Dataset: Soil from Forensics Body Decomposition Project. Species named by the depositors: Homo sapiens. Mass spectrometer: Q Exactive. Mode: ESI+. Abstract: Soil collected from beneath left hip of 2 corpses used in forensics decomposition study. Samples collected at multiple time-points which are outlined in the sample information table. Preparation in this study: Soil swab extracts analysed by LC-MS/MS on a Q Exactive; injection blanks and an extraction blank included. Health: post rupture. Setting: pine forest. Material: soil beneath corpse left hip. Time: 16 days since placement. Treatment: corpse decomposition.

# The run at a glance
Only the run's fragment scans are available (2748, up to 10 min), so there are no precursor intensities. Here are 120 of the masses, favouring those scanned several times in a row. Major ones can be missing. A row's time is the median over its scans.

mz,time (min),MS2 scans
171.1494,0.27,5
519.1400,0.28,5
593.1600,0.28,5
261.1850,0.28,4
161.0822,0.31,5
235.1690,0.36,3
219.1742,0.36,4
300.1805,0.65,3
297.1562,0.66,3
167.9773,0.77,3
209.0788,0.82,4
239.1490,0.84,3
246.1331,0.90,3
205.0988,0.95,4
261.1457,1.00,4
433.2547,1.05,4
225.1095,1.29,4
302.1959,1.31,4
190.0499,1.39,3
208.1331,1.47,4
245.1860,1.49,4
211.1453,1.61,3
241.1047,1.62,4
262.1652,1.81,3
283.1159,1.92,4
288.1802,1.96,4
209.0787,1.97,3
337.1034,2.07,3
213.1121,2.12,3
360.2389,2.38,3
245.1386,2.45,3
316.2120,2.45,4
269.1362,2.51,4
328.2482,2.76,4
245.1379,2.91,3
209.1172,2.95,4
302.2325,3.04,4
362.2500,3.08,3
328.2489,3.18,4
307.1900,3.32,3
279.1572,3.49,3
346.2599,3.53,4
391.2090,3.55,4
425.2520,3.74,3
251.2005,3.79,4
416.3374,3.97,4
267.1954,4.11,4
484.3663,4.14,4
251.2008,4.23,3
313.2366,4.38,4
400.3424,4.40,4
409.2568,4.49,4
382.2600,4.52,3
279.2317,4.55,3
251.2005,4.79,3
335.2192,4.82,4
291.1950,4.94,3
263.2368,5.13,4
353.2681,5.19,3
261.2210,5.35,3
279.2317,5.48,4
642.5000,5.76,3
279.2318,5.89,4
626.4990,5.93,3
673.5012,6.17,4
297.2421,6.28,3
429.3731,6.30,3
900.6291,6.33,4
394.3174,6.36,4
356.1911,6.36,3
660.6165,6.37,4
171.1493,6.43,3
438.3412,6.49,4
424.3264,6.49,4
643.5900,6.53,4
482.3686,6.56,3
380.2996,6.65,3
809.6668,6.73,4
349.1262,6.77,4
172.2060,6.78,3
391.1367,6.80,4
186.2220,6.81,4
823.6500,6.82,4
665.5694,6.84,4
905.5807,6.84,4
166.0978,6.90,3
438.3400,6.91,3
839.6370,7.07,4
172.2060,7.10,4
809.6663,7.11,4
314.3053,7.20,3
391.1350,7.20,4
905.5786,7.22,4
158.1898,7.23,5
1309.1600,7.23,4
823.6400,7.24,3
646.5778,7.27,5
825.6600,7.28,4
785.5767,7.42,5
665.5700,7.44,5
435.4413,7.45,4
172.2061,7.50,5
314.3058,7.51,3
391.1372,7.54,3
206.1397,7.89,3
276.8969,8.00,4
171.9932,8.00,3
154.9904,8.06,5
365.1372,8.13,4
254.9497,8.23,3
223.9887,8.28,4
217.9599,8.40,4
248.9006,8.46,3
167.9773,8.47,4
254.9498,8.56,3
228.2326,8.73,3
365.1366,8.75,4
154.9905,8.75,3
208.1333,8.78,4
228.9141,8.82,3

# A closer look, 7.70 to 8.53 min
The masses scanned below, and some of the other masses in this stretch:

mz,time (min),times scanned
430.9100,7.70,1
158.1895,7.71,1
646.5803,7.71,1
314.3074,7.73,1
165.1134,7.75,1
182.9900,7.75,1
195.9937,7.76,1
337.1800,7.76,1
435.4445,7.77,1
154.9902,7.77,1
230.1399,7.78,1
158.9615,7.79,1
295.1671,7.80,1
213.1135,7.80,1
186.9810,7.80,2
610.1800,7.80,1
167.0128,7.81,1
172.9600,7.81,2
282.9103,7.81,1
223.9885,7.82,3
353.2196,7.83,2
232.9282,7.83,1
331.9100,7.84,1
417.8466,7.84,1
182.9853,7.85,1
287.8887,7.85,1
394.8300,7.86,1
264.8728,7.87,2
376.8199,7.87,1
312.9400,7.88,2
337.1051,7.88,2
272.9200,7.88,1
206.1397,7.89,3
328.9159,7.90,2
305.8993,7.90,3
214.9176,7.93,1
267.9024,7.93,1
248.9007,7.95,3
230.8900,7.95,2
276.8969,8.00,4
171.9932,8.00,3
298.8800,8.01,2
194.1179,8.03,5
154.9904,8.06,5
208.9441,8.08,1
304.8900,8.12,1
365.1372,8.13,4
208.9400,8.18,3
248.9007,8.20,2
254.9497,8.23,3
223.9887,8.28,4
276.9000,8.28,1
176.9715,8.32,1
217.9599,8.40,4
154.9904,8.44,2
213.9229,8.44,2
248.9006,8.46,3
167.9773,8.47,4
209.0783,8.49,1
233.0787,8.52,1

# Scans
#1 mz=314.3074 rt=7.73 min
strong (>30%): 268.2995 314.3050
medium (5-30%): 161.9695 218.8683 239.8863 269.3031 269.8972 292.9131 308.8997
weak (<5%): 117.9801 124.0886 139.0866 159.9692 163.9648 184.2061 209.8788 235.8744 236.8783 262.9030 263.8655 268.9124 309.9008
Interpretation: Best ion formula, uncertain: C19H40NO2+.

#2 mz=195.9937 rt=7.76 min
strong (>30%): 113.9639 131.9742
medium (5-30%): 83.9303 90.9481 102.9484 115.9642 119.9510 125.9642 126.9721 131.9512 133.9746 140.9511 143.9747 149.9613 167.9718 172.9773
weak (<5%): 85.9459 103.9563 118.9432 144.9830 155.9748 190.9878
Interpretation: Likely inorganic or metal-containing ion. Estimated probability 0.80.

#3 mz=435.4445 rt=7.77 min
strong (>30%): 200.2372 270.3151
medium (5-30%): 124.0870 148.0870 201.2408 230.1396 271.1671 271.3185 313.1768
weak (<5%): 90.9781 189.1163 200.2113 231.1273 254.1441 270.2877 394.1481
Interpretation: By mass alone: 148.0870 C8H10N3+, 124.0870 C6H10N3+.

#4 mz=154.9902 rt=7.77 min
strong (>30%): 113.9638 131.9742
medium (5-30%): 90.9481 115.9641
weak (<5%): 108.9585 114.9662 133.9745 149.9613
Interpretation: Likely inorganic or metal-containing ion. Estimated probability 0.80.

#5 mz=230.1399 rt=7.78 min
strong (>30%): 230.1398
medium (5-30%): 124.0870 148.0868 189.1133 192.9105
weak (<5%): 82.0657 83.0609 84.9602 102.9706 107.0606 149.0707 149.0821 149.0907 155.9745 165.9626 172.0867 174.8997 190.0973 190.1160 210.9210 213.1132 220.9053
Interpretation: Best ion formula, uncertain: C12H16N5+. Estimated probability 0.66.
Peak assignments: 230.1398 = C12H16N5+ precursor; 213.1132 = C12H13N4+; 189.1133 = C10H13N4+; 172.0867 = C10H10N3+; 149.0821 = C7H9N4+; 149.0707 = C6H7N5+•; 148.0868 = C8H10N3+; 124.0870 = C6H10N3+; 107.0606 = C6H7N2+; 83.0609 = C4H7N2+; 82.0657 = C5H8N+

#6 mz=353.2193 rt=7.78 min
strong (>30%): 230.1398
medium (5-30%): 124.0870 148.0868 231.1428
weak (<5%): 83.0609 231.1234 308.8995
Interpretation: Probably not a sample metabolite as such: magnesium adduct ion, MgC13H35N3O4S+. Estimated probability 0.71.

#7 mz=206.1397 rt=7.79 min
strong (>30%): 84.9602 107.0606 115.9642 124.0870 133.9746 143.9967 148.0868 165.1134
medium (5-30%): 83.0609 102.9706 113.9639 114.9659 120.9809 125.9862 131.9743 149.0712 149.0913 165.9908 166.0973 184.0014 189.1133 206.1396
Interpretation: The ion is C10H16N5+. This ion alone may not settle the call. Much of the strong signal is not assigned to this ion.

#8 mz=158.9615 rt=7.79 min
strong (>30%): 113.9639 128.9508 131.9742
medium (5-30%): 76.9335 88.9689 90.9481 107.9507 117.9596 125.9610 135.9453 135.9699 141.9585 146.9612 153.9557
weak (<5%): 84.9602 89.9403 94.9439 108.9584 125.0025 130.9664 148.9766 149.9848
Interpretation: Likely salt cluster ion. Estimated probability 0.80.

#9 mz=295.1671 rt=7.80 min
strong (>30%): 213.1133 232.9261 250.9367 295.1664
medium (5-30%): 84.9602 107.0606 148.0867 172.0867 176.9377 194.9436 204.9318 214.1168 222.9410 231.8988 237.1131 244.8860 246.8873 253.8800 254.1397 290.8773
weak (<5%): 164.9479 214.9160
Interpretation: By mass alone: 172.0867 C10H10N3+, 148.0867 C8H10N3+, 107.0606 C6H7N2+.

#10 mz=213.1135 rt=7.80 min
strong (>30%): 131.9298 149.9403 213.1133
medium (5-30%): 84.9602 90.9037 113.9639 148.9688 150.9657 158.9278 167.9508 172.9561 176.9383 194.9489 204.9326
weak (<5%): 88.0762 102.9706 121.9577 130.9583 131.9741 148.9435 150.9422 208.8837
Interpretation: Likely inorganic or metal-containing ion. Estimated probability 0.80.

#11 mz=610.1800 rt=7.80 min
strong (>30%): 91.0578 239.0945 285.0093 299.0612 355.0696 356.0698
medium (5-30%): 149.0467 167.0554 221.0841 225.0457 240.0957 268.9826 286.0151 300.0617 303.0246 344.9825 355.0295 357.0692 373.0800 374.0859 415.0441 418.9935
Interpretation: Likely siloxane background ion. Estimated probability 0.95.

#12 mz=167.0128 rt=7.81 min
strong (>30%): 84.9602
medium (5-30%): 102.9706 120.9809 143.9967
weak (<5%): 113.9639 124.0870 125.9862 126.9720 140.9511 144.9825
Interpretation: Likely inorganic or metal-containing ion. Estimated probability 0.80.

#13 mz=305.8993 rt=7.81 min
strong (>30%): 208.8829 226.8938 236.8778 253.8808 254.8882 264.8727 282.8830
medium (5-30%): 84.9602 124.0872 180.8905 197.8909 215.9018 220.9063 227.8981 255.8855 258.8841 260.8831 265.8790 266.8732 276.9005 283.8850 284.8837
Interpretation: Likely inorganic or metal-containing ion. Estimated probability 0.80.

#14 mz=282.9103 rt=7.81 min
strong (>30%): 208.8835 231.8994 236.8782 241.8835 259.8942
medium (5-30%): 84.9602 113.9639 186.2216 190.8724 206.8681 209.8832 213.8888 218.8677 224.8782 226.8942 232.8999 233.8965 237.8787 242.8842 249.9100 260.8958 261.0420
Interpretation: Likely inorganic or metal-containing ion. Estimated probability 0.80.

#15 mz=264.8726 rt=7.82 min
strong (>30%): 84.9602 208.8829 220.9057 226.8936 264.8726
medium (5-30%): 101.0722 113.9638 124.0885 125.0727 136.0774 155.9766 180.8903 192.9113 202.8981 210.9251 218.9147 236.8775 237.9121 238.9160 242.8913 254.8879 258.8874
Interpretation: Likely inorganic or metal-containing ion. Estimated probability 0.80.

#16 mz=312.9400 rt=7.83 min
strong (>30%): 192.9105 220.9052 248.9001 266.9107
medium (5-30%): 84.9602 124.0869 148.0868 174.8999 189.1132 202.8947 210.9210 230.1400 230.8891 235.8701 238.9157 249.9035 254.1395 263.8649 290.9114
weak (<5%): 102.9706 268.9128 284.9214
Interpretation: Likely inorganic or metal-containing ion. Estimated probability 0.80.

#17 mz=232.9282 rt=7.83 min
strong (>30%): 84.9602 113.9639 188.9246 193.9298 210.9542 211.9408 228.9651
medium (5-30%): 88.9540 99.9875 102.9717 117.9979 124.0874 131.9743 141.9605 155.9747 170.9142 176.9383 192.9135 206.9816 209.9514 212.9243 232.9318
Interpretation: Likely inorganic or metal-containing ion. Estimated probability 0.80.

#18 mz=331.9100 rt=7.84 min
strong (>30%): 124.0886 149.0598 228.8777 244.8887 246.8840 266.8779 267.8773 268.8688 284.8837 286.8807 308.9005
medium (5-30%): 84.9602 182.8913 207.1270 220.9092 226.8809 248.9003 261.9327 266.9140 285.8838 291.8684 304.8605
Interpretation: Likely inorganic or metal-containing ion. Estimated probability 0.80.

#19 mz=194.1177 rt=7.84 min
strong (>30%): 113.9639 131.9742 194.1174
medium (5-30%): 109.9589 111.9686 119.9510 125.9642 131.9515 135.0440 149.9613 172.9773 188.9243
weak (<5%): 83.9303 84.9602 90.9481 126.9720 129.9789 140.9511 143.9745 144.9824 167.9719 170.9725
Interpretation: Best ion formula, uncertain: C11H16NO2+. Much of the strong signal is not assigned to this ion.

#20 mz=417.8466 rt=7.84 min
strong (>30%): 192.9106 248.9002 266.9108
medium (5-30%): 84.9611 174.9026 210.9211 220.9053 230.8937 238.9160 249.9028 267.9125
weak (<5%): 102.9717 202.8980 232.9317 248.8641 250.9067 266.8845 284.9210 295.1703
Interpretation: Likely inorganic or metal-containing ion. Estimated probability 0.80.

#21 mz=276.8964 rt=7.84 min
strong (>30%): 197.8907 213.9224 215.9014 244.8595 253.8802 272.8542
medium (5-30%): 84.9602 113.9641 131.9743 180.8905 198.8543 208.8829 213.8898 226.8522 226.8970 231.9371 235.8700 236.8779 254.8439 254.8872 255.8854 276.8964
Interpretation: Likely inorganic or metal-containing ion. Estimated probability 0.80.

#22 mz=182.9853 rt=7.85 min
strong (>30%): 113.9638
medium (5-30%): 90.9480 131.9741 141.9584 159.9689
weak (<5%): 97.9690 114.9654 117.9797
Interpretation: Likely inorganic or metal-containing ion. Estimated probability 0.80.

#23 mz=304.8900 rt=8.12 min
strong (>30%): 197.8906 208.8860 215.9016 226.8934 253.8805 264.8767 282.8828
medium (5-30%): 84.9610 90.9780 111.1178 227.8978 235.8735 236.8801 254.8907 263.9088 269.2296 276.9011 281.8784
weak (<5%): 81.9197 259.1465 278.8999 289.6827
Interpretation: Likely inorganic or metal-containing ion. Estimated probability 0.80.

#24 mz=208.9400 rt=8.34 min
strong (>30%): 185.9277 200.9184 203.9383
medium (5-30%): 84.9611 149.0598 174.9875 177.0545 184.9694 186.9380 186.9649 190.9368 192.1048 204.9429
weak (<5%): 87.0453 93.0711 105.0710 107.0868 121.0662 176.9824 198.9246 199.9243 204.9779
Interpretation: Likely inorganic or metal-containing ion. Estimated probability 0.80.

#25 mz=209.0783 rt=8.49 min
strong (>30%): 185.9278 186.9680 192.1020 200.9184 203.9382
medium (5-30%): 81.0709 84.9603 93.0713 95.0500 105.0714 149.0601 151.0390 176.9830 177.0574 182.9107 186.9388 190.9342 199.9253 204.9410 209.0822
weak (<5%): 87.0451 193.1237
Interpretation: Best ion formula, uncertain: C9H14NaO4+. This spectrum alone may not be enough to confirm it. Much of the strong signal is not assigned to this ion.

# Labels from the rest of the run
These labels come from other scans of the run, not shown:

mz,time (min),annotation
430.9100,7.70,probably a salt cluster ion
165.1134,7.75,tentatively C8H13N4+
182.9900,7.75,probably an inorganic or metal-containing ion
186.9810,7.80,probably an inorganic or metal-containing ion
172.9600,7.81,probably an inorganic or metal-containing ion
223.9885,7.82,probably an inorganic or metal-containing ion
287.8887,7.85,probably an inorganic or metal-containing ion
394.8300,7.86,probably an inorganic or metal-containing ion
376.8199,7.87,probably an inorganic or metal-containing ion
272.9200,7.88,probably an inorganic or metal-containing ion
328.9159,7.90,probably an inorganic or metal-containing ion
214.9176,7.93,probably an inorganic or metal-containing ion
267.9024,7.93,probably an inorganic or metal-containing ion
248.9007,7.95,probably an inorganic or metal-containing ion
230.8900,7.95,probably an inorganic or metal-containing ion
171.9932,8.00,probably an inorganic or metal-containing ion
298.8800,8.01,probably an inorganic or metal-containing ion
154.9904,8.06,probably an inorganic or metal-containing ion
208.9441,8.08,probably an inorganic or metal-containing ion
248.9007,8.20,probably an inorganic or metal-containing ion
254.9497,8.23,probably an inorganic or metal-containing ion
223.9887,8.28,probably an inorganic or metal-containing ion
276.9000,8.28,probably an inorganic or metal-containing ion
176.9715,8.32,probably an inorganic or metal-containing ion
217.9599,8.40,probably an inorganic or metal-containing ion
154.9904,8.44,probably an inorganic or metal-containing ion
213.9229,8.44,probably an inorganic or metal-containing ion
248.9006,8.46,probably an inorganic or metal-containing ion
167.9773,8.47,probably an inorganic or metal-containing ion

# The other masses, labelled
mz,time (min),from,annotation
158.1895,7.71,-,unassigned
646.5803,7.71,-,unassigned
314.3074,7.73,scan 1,tentatively C19H40NO2+
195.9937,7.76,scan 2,probably an inorganic or metal-containing ion
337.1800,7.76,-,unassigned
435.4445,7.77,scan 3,unassigned
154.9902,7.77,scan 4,probably an inorganic or metal-containing ion
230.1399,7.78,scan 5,tentatively C12H16N5+
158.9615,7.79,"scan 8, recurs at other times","probably a salt cluster ion (perhaps background, or a peak's tail)"
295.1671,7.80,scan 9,unassigned
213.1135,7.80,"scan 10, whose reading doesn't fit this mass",unassigned
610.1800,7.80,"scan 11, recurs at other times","probably a siloxane background ion (perhaps background, or a peak's tail)"
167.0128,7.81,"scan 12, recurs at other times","probably an inorganic or metal-containing ion (perhaps background, or a peak's tail)"
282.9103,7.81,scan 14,probably an inorganic or metal-containing ion
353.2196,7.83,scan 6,probably a magnesium adduct ion
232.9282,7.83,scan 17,probably an inorganic or metal-containing ion
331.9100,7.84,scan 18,probably an inorganic or metal-containing ion
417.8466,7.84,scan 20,probably an inorganic or metal-containing ion
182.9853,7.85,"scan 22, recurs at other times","probably an inorganic or metal-containing ion (perhaps background, or a peak's tail)"
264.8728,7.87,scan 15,probably an inorganic or metal-containing ion
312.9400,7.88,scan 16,probably an inorganic or metal-containing ion
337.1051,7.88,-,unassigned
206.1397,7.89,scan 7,probably C10H16N5+ (the spectrum may be mixed)
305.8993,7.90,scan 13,probably an inorganic or metal-containing ion
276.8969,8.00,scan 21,probably an inorganic or metal-containing ion
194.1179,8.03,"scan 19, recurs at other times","tentatively C11H16NO2+ (the spectrum may be mixed) (perhaps background, or a peak's tail)"
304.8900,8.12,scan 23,probably an inorganic or metal-containing ion
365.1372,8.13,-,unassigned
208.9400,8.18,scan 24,probably an inorganic or metal-containing ion
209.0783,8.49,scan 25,tentatively C9H14NaO4+ (the spectrum may be mixed)
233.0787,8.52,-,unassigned